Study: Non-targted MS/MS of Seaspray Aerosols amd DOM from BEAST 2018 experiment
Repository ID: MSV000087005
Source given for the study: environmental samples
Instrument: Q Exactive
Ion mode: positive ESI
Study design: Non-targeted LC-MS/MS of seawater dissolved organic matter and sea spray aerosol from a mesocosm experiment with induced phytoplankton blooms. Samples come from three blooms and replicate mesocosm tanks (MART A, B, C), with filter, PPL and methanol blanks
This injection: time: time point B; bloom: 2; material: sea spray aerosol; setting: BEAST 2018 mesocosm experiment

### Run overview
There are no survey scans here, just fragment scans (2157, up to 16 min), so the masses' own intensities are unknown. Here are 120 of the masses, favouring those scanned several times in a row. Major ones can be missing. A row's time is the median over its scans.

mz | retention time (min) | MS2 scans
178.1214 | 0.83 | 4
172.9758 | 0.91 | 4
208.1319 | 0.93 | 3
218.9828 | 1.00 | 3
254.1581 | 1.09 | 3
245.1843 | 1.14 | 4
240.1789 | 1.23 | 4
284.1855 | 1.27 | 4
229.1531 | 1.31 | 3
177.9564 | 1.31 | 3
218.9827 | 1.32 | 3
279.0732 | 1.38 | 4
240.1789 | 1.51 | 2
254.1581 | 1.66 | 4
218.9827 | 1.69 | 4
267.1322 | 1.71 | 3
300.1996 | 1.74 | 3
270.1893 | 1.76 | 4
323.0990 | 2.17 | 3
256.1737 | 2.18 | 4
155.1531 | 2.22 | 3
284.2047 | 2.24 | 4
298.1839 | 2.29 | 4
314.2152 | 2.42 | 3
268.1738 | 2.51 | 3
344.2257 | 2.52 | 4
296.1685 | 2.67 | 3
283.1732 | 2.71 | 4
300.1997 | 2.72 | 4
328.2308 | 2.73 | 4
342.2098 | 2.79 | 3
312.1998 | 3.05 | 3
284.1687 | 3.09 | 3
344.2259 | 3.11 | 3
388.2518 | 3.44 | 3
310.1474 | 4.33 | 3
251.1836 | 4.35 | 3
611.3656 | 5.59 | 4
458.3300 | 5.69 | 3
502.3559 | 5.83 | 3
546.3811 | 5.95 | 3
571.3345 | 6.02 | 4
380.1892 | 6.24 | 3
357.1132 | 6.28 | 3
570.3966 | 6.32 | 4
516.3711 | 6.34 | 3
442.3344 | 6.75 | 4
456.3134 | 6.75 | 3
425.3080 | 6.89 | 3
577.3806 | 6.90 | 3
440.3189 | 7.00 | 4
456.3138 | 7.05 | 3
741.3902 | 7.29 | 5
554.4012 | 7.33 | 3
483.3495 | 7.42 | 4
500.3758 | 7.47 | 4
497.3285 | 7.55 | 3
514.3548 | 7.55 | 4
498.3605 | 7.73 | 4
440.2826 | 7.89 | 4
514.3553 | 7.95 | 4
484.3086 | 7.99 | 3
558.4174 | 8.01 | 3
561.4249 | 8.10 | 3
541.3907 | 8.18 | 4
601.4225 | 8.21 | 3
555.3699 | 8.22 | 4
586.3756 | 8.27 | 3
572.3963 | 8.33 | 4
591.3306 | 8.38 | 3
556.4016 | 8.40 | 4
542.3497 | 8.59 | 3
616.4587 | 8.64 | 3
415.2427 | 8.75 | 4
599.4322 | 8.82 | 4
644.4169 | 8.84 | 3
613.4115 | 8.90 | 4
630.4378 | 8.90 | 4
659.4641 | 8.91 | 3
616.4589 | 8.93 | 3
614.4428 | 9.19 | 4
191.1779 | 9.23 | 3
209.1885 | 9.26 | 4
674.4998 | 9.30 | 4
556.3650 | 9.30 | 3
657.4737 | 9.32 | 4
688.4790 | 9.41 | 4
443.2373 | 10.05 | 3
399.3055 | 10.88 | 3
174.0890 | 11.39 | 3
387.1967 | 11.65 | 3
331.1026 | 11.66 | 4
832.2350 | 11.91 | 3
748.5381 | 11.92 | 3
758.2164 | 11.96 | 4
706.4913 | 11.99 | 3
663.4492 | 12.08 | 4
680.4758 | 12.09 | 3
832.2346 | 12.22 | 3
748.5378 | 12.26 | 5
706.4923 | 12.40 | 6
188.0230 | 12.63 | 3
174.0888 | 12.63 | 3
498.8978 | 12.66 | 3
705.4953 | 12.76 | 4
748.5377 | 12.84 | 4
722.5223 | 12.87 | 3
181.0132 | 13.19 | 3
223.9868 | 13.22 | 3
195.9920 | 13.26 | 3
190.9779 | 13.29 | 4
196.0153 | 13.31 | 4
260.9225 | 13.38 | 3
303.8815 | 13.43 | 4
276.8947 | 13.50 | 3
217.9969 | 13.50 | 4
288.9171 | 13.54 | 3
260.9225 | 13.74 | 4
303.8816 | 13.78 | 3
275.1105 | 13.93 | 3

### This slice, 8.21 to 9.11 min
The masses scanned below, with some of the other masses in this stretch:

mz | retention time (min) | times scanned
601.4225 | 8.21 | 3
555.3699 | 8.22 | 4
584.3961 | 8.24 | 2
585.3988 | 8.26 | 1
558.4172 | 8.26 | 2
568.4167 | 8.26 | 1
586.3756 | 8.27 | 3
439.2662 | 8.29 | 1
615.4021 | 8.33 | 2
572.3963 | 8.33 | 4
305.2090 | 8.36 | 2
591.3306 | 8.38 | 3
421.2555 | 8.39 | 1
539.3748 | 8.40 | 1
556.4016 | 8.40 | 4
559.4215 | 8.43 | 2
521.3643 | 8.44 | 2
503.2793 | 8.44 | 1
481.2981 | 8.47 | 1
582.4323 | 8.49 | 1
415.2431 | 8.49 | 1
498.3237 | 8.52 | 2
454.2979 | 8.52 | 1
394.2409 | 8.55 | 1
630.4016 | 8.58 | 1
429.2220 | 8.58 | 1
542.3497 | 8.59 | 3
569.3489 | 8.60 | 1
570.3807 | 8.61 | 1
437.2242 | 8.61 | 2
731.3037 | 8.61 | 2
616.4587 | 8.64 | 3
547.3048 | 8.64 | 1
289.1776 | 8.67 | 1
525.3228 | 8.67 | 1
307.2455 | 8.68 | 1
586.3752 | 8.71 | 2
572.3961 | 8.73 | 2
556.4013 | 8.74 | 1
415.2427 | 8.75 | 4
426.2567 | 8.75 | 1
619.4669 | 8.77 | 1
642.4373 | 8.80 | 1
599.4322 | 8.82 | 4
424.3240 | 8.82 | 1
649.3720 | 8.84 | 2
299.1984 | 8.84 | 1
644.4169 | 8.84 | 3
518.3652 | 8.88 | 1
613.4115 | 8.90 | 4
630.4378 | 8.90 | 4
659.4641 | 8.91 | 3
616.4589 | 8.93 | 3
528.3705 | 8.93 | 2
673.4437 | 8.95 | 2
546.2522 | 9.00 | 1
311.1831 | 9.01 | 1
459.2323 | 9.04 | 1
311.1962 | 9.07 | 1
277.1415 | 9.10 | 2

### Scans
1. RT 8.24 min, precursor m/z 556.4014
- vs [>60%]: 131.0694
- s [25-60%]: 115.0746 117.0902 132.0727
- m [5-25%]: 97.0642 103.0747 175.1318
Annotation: C27H58NO10+; most likely C27H54O10 as [M+NH4]+. No structure assigned. A better scan would help confirm this. (p = 0.73).
Assigned peaks:
- m/z 97.0642 C6H9O+
- m/z 103.0747 C5H11O2+
- m/z 115.0746 C6H11O2+
- m/z 117.0902 C6H13O2+
- m/z 131.0694 C6H11O3+
- m/z 175.1318 C9H19O3+

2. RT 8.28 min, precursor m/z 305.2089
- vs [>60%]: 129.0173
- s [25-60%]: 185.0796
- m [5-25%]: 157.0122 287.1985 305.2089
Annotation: Ion formula C19H29O3+; adduct and structure open. A better scan would help confirm this. Some main peaks are unassigned, so the spectrum may be mixed.

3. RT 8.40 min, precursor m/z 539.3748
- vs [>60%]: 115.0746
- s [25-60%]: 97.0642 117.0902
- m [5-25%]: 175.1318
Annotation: Elutes with scan 1, and together they fit one molecule, C27H54O10, as [M+NH4]+ there and [M+H]+ here. So this ion is probably C27H55O10+.
Assigned peaks:
- m/z 97.0642 C6H9O+
- m/z 115.0746 C6H11O2+
- m/z 117.0902 C6H13O2+
- m/z 175.1318 C9H19O3+

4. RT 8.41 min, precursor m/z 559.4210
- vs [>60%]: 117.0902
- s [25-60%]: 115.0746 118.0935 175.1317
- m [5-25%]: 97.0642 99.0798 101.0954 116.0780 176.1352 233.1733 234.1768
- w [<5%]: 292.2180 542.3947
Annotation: Tentative composition C27H60NO10+. What was isolated is the M+1 isotope of that ion. (p = 0.55)

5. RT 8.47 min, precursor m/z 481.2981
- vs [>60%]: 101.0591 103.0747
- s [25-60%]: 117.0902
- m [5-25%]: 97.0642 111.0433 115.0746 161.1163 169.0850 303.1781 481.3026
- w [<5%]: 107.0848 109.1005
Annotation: Tentative composition C23H45O10+. This ion alone may not settle the call. (p = 0.83).
Assigned peaks:
- m/z 97.0642 C6H9O+
- m/z 101.0591 C5H9O2+
- m/z 103.0747 C5H11O2+
- m/z 107.0848 C8H11+
- m/z 109.1005 C8H13+
- m/z 111.0433 C6H7O2+
- m/z 115.0746 C6H11O2+
- m/z 117.0902 C6H13O2+
- m/z 161.1163 C8H17O3+
- m/z 169.0850 C9H13O3+
- m/z 303.1781 C15H27O6+ (loss of C8H18O4)
- m/z 481.3026 C23H45O10+ precursor

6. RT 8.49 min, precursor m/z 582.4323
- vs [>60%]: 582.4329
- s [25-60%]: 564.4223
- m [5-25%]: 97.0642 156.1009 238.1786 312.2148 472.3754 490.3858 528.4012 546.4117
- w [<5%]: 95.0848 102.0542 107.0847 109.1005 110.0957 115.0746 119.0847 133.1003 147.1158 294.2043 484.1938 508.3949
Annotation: Ion formula C33H60NO7+; adduct and structure open. (p = 0.94).
Assigned peaks:
- m/z 95.0848 C7H11+
- m/z 97.0642 C6H9O+
- m/z 102.0542 C4H8NO2+
- m/z 107.0847 C8H11+
- m/z 109.1005 C8H13+
- m/z 110.0957 C7H12N+
- m/z 115.0746 C6H11O2+
- m/z 119.0847 C9H11+
- m/z 133.1003 C10H13+
- m/z 147.1158 C11H15+
- m/z 156.1009 C8H14NO2+
- m/z 238.1786 C14H24NO2+
- m/z 294.2043 C17H28NO3+
- m/z 312.2148 C17H30NO4+
- m/z 472.3754 C30H50NO3+
- m/z 490.3858 C30H52NO4+ (loss of C3H8O3)
- m/z 508.3949 C30H54NO5+ (loss of C3H6O2)
- m/z 528.4012 C33H54NO4+ (loss of 3 H2O)
- m/z 546.4117 C33H56NO5+ (loss of 2 H2O)
- m/z 564.4223 C33H58NO6+ (loss of H2O)
- m/z 582.4329 C33H60NO7+ precursor

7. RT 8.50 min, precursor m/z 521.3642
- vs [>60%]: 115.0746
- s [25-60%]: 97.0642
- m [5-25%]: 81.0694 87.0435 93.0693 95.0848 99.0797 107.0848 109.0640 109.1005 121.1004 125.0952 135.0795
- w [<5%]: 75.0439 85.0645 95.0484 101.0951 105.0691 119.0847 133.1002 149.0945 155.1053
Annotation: Formula candidates: C27H53O9+ 0.77. If right, neutral C27H52O9, [M+H]+. Assuming C27H53O9+: peaks explained: 155.1053 C9H15O2+, 149.0945 C10H13O+, 135.0795 C9H11O+, 133.1002 C10H13+, 125.0952 C8H13O+, 121.1004 C9H13+, 119.0847 C9H11+, 115.0746 C6H11O2+, 109.1005 C8H13+, 109.0640 C7H9O+, 107.0848 C8H11+, 105.0691 C8H9+, 101.0951 C6H13O+, 99.0797 C6H11O+, 97.0642 C6H9O+, 95.0848 C7H11+, 95.0484 C6H7O+, 93.0693 C7H9+, 87.0435 C4H7O2+, 85.0645 C5H9O+, 81.0694 C6H9+, 75.0439 C3H7O2+.

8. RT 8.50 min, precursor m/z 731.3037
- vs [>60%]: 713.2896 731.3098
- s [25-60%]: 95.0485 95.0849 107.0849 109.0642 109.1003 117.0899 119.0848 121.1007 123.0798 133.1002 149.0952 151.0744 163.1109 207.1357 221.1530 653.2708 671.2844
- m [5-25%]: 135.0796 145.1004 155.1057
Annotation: Mass differences fit C2H4O2 to 671.2844. Low-mass fragments fit 163.1109 C11H15O+, 155.1057 C9H15O2+, 151.0744 C9H11O2+, 149.0952 C10H13O+, 145.1004 C11H13+, 135.0796 C9H11O+, 133.1002 C10H13+, 123.0798 C8H11O+, 121.1007 C9H13+, 119.0848 C9H11+, 117.0899 C6H13O2+, 109.1003 C8H13+, 109.0642 C7H9O+, 107.0849 C8H11+, 95.0849 C7H11+, 95.0485 C6H7O+. Formula candidates: C42H43N4O8+ 0.10.

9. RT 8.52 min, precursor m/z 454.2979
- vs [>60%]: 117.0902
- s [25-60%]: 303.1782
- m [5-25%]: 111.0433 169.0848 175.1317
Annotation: C21H44NO9+; most likely C21H40O9 as [M+NH4]+. No structure assigned. (p = 0.98).
Assigned peaks:
- m/z 111.0433 C6H7O2+
- m/z 117.0902 C6H13O2+
- m/z 169.0848 C9H13O3+
- m/z 175.1317 C9H19O3+

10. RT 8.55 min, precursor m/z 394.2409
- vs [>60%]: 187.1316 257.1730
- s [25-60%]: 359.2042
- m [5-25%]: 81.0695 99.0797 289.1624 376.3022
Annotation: C18H36NO8+; most likely C18H32O8 as [M+NH4]+. No structure assigned. (p = 0.99).
Assigned peaks:
- m/z 81.0695 C6H9+
- m/z 99.0797 C6H11O+
- m/z 187.1316 C10H19O3+
- m/z 257.1730 C14H25O4+ (loss of C4H11NO4)
- m/z 289.1624 C14H25O6+ (loss of C4H11NO2)
- m/z 359.2042 C18H31O7+ (loss of H2O + NH3)

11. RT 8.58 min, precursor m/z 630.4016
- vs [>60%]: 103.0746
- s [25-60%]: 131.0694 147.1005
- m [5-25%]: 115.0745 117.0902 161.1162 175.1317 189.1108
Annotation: C29H60NO13+; most likely C29H56O13 as [M+NH4]+. No structure assigned. (p = 0.96).
Assigned peaks:
- m/z 103.0746 C5H11O2+
- m/z 115.0745 C6H11O2+
- m/z 117.0902 C6H13O2+
- m/z 131.0694 C6H11O3+
- m/z 147.1005 C7H15O3+
- m/z 161.1162 C8H17O3+
- m/z 175.1317 C9H19O3+
- m/z 189.1108 C9H17O4+

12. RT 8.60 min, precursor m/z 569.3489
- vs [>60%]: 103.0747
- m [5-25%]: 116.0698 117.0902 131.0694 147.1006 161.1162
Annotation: Ion formula C27H53O12+; adduct and structure open. This ion alone may not settle the call. (p = 0.91).
Assigned peaks:
- m/z 103.0747 C5H11O2+
- m/z 117.0902 C6H13O2+
- m/z 131.0694 C6H11O3+
- m/z 147.1006 C7H15O3+
- m/z 161.1162 C8H17O3+

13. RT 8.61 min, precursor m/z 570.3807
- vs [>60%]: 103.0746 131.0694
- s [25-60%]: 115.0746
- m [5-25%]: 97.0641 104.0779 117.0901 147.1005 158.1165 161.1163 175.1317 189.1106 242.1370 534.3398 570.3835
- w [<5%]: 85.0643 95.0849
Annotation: Formula candidates: C27H56NO11+ 0.54. Assuming C27H56NO11+: assigned ions: 242.1370 C12H20NO4+, 189.1106 C9H17O4+, 175.1317 C9H19O3+, 161.1163 C8H17O3+, 158.1165 C8H16NO2+, 147.1005 C7H15O3+, 131.0694 C6H11O3+, 117.0901 C6H13O2+, 115.0746 C6H11O2+, 103.0746 C5H11O2+, 97.0641 C6H9O+, 95.0849 C7H11+, 85.0643 C5H9O+.

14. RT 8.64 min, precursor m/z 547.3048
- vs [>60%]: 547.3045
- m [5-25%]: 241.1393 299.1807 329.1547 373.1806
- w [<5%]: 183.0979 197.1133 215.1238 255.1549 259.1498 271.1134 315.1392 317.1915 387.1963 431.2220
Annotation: C25H48NaO11+; most likely C25H48O11 as [M+Na]+. No structure assigned. (p = 0.75).
Assigned peaks:
- m/z 183.0979 C8H16NaO3+
- m/z 197.1133 C9H18NaO3+
- m/z 215.1238 C9H20NaO4+
- m/z 241.1393 C11H22NaO4+
- m/z 255.1549 C12H24NaO4+
- m/z 259.1498 C11H24NaO5+
- m/z 271.1134 C11H20NaO6+
- m/z 299.1807 C14H28NaO5+
- m/z 315.1392 C13H24NaO7+
- m/z 317.1915 C14H30NaO6+
- m/z 329.1547 C14H26NaO7+
- m/z 373.1806 C16H30NaO8+ (loss of C9H18O3)
- m/z 387.1963 C17H32NaO8+ (loss of C8H16O3)
- m/z 431.2220 C19H36NaO9+ (loss of C6H12O2)
- m/z 547.3045 C25H48NaO11+ precursor

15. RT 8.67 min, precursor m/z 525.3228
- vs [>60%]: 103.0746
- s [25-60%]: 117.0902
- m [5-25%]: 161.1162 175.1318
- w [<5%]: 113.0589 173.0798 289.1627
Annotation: Elutes with scan 14, and the two masses fit one molecule, C25H48O11, as [M+Na]+ there and [M+H]+ here. The ion is then C25H49O11+.
Assigned peaks:
- m/z 103.0746 C5H11O2+
- m/z 113.0589 C6H9O2+
- m/z 117.0902 C6H13O2+
- m/z 161.1162 C8H17O3+
- m/z 173.0798 C8H13O4+
- m/z 175.1318 C9H19O3+
- m/z 289.1627 C14H25O6+

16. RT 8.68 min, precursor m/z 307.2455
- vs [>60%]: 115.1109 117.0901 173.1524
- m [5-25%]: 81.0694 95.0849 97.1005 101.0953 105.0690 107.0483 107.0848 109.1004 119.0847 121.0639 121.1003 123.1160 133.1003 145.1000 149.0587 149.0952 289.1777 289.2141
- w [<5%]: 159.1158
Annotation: C16H35O5+; most likely C16H34O5 as [M+H]+. No structure assigned. (p = 0.97). Likely class: Organooxygen compounds.
Assigned peaks:
- m/z 81.0694 C6H9+
- m/z 95.0849 C7H11+
- m/z 97.1005 C7H13+
- m/z 101.0953 C6H13O+
- m/z 105.0690 C8H9+
- m/z 107.0483 C7H7O+
- m/z 107.0848 C8H11+
- m/z 109.1004 C8H13+
- m/z 115.1109 C7H15O+ (loss of C9H20O4)
- m/z 117.0901 C6H13O2+ (loss of C10H22O3)
- m/z 119.0847 C9H11+
- m/z 121.0639 C8H9O+
- m/z 121.1003 C9H13+
- m/z 123.1160 C9H15+
- m/z 133.1003 C10H13+
- m/z 145.1000 C11H13+
- m/z 149.0952 C10H13O+
- m/z 159.1158 C12H15+
- m/z 173.1524 C10H21O2+ (loss of C6H14O3)

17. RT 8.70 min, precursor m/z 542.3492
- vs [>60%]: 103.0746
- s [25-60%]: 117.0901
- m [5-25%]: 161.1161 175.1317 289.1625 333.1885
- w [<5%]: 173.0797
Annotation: Elutes with scan 14, and together they fit one molecule, C25H48O11, as [M+Na]+ there and [M+NH4]+ here. That would make the ion C25H52NO11+.
Assigned peaks:
- m/z 103.0746 C5H11O2+
- m/z 117.0901 C6H13O2+
- m/z 161.1161 C8H17O3+
- m/z 173.0797 C8H13O4+
- m/z 175.1317 C9H19O3+
- m/z 289.1625 C14H25O6+

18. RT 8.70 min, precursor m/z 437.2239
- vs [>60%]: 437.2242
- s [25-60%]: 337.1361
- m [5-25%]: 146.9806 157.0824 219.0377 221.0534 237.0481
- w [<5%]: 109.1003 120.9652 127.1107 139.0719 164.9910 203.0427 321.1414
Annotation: C18H39NaO8P+; most likely C18H39O8P as [M+Na]+. No structure assigned. (p = 0.97).
Assigned peaks:
- m/z 109.1003 C8H13+
- m/z 127.1107 C8H15O+
- m/z 139.0719 C6H12NaO2+
- m/z 146.9806 C2H5NaO4P+
- m/z 157.0824 C6H14NaO3+
- m/z 164.9910 C2H7NaO5P+
- m/z 203.0427 C6H13NaO4P+
- m/z 219.0377 C6H13NaO5P+
- m/z 221.0534 C6H15NaO5P+
- m/z 237.0481 C6H15NaO6P+
- m/z 321.1414 C12H27NaO6P+ (loss of C6H12O2)
- m/z 337.1361 C12H27NaO7P+ (loss of C6H12O)
- m/z 437.2242 C18H39NaO8P+ precursor
Candidates for C18H39O8P [M+Na]+, with the chance of each:
- bis(2-butoxyethyl) 2-(4-hydroxybutoxy)ethyl phosphate, CCCCOCCOP(=O)(OCCOCCCC)OCCOCCCCO: 35%
- bis(2-butoxyethyl) 2-(3-hydroxybutoxy)ethyl phosphate, CCCCOCCOP(=O)(OCCOCCCC)OCCOCCC(C)O: 25%
- bis(2-butoxyethyl) 2-(2-hydroxybutoxy)ethyl phosphate, CCCCOCCOP(=O)(OCCOCCCC)OCCOCC(O)CC (in silico): 4%
- something else: 36%

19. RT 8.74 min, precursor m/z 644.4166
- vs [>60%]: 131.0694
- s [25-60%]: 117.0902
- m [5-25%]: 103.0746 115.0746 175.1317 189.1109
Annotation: C30H62NO13+; most likely C30H58O13 as [M+NH4]+. No structure assigned. (p = 0.98).
Assigned peaks:
- m/z 103.0746 C5H11O2+
- m/z 115.0746 C6H11O2+
- m/z 117.0902 C6H13O2+
- m/z 131.0694 C6H11O3+
- m/z 175.1317 C9H19O3+
- m/z 189.1109 C9H17O4+

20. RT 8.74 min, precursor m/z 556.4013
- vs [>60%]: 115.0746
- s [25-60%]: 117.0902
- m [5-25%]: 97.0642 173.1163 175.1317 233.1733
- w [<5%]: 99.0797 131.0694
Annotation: C27H58NO10+; most likely C27H54O10 as [M+NH4]+. No structure assigned. (p = 0.96).
Assigned peaks:
- m/z 97.0642 C6H9O+
- m/z 99.0797 C6H11O+
- m/z 115.0746 C6H11O2+
- m/z 117.0902 C6H13O2+
- m/z 131.0694 C6H11O3+
- m/z 173.1163 C9H17O3+
- m/z 175.1317 C9H19O3+
- m/z 233.1733 C12H25O4+

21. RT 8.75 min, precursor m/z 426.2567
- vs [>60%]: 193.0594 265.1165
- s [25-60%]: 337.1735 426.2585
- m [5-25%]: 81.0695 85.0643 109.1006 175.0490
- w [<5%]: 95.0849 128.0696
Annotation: Low-mass fragments fit 109.1006 C8H13+, 85.0643 C5H9O+, 81.0695 C6H9+.

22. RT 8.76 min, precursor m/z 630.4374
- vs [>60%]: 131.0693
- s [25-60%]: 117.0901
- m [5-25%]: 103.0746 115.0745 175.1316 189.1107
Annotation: C30H64NO12+; most likely C30H60O12 as [M+NH4]+. No structure assigned. (p = 0.96).
Assigned peaks:
- m/z 103.0746 C5H11O2+
- m/z 115.0745 C6H11O2+
- m/z 117.0901 C6H13O2+
- m/z 131.0693 C6H11O3+
- m/z 175.1316 C9H19O3+
- m/z 189.1107 C9H17O4+
Candidates for C30H60O12 [M+NH4]+, with the chance of each:
- CC(O)COC(C)COC(C)COC(C)COC(C)COC(C)COC(C)COC(C)COC(C)COC(C)C(=O)O (in silico): 9%
- CC(O)COC(C)COC(C)COC(C)COC(C)COC(C)COC(C)COC(C)COC(C)COCCC(=O)O: 6%
- something else: 85%

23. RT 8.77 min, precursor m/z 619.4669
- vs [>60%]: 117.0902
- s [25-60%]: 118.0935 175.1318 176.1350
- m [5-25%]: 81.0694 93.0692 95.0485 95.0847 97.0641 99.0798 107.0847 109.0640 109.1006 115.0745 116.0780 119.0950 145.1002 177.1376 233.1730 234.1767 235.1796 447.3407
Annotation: Low-mass fragments fit 145.1002 C11H13+, 117.0902 C6H13O2+, 115.0745 C6H11O2+, 109.1006 C8H13+, 109.0640 C7H9O+, 107.0847 C8H11+, 99.0798 C6H11O+, 97.0641 C6H9O+, 95.0847 C7H11+, 95.0485 C6H7O+, 93.0692 C7H9+, 81.0694 C6H9+.

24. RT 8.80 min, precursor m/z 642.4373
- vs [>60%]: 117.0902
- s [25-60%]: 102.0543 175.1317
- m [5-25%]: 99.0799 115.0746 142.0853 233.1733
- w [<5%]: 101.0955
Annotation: Low-mass fragments fit 142.0853 C7H12NO2+, 117.0902 C6H13O2+, 115.0746 C6H11O2+, 102.0543 C4H8NO2+, 99.0799 C6H11O+. Formula candidates: C31H64NO12+ 0.42; C35H66NO5P2+ 0.10.

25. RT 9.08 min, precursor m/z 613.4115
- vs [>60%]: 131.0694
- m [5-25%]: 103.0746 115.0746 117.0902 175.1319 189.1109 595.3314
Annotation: This mass peaks at the same time as that of scan 22, and the two masses fit one molecule, C30H60O12, as [M+NH4]+ there and [M+H]+ here. That would make the ion C30H61O12+.
Assigned peaks:
- m/z 103.0746 C5H11O2+
- m/z 115.0746 C6H11O2+
- m/z 117.0902 C6H13O2+
- m/z 131.0694 C6H11O3+
- m/z 175.1319 C9H19O3+
- m/z 189.1109 C9H17O4+
Candidates for C30H60O12 [M+H]+, with the chance of each:
- CC(O)COC(C)COC(C)COC(C)COC(C)COC(C)COC(C)COC(C)COC(C)COC(C)C(=O)O (in silico): 14%
- CC(O)COC(C)COC(C)COC(C)COC(C)COC(C)COC(C)COC(C)COC(C)COCCC(=O)O: 12%
- something else: 74%

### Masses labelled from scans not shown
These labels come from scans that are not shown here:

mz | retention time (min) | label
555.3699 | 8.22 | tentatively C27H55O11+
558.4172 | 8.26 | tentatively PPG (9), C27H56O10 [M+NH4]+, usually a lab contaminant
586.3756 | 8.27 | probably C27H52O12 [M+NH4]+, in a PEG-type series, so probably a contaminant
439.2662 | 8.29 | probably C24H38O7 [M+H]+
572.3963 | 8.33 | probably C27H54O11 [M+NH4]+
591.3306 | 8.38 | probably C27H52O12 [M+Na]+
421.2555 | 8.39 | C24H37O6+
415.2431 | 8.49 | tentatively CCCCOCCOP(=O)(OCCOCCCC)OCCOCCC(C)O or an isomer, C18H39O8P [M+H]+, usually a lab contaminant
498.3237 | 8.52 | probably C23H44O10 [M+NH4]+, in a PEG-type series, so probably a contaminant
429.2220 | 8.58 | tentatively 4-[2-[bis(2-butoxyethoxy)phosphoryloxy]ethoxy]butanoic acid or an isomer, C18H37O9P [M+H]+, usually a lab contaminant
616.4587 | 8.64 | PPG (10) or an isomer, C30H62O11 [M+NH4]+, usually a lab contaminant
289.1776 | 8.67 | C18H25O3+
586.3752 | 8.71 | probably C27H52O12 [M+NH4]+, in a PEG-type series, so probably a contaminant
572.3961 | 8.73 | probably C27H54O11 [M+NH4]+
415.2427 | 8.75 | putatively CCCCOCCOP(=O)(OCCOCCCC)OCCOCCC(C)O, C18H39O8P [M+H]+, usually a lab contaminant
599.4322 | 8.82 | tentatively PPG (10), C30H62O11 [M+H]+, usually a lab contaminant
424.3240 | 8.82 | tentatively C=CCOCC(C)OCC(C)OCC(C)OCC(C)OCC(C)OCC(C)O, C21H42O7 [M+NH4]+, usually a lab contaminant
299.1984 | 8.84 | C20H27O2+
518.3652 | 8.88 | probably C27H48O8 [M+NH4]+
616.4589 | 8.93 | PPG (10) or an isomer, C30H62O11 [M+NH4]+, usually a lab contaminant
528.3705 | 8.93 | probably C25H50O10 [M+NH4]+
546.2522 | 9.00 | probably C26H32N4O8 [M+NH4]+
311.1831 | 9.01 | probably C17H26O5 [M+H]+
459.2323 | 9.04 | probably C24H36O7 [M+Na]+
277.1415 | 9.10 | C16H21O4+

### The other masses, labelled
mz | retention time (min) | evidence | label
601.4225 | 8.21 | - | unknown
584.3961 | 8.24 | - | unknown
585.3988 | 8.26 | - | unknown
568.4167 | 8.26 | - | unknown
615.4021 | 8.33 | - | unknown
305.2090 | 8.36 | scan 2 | probably C19H29O3+ (the spectrum may be mixed)
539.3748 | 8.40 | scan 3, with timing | probably [M+H]+ of the molecule that gives 556.4016 (C27H54O10)
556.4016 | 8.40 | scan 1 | probably C27H54O10 [M+NH4]+
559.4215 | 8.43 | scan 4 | perhaps an isotope peak of C27H60NO10+
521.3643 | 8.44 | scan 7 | unknown
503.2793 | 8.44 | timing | probably [M+Na]+ of the molecule that gives 498.3237 (C23H44O10), in a PEG-type series, so probably a contaminant
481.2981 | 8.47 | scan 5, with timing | probably [M+H]+ of the molecule that gives 498.3237 (C23H44O10), in a PEG-type series, so probably a contaminant
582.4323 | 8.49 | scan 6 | C33H60NO7+
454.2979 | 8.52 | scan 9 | probably C21H40O9 [M+NH4]+, in a PEG-type series, so probably a contaminant
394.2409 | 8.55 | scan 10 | probably C18H32O8 [M+NH4]+
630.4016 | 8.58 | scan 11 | probably C29H56O13 [M+NH4]+, in a PEG-type series, so probably a contaminant
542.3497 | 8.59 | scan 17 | probably C25H48O11 [M+NH4]+, in a PEG-type series, so probably a contaminant
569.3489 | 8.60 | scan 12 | probably C27H53O12+
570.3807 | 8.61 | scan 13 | unknown
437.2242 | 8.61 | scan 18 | probably C18H39O8P [M+Na]+
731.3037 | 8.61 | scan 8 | unknown
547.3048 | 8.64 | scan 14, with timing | probably [M+Na]+ of the molecule that gives 542.3497 (C25H48O11), in a PEG-type series, so probably a contaminant
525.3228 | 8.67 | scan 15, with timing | probably [M+H]+ of the molecule that gives 542.3497 (C25H48O11), in a PEG-type series, so probably a contaminant
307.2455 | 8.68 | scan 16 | probably C16H34O5 [M+H]+
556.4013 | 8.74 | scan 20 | probably C27H54O10 [M+NH4]+
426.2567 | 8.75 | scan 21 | unknown
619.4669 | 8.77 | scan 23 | unknown
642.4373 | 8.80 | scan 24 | unknown
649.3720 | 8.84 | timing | probably [M+Na]+ of the molecule that gives 644.4169 (C30H58O13)
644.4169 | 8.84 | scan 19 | probably C30H58O13 [M+NH4]+
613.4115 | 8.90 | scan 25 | probably C30H60O12 [M+H]+
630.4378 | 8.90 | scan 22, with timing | probably [M+NH4]+ of the molecule that gives 613.4115 (C30H60O12)
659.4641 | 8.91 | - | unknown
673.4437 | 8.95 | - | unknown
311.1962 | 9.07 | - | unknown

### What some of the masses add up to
- At 8.40 min, 2 masses probably come from one molecule, C27H54O10: 556.4016 [M+NH4]+ and 539.3748 [M+H]+.
- At 8.52 min, 3 masses probably come from one molecule, C23H44O10, in a PEG-type series, so probably a contaminant: 498.3237 [M+NH4]+, 481.2981 [M+H]+ and 503.2793 [M+Na]+.
- At 8.59 min, 3 masses probably come from one molecule, C25H48O11, in a PEG-type series, so probably a contaminant: 542.3497 [M+NH4]+, 525.3228 [M+H]+ and 547.3048 [M+Na]+.
- At 8.84 min, 2 masses probably come from one molecule, C30H58O13: 644.4169 [M+NH4]+ and 649.3720 [M+Na]+.
- At 8.90 min, 2 masses probably come from one molecule, C30H60O12: 613.4115 [M+H]+ and 630.4378 [M+NH4]+.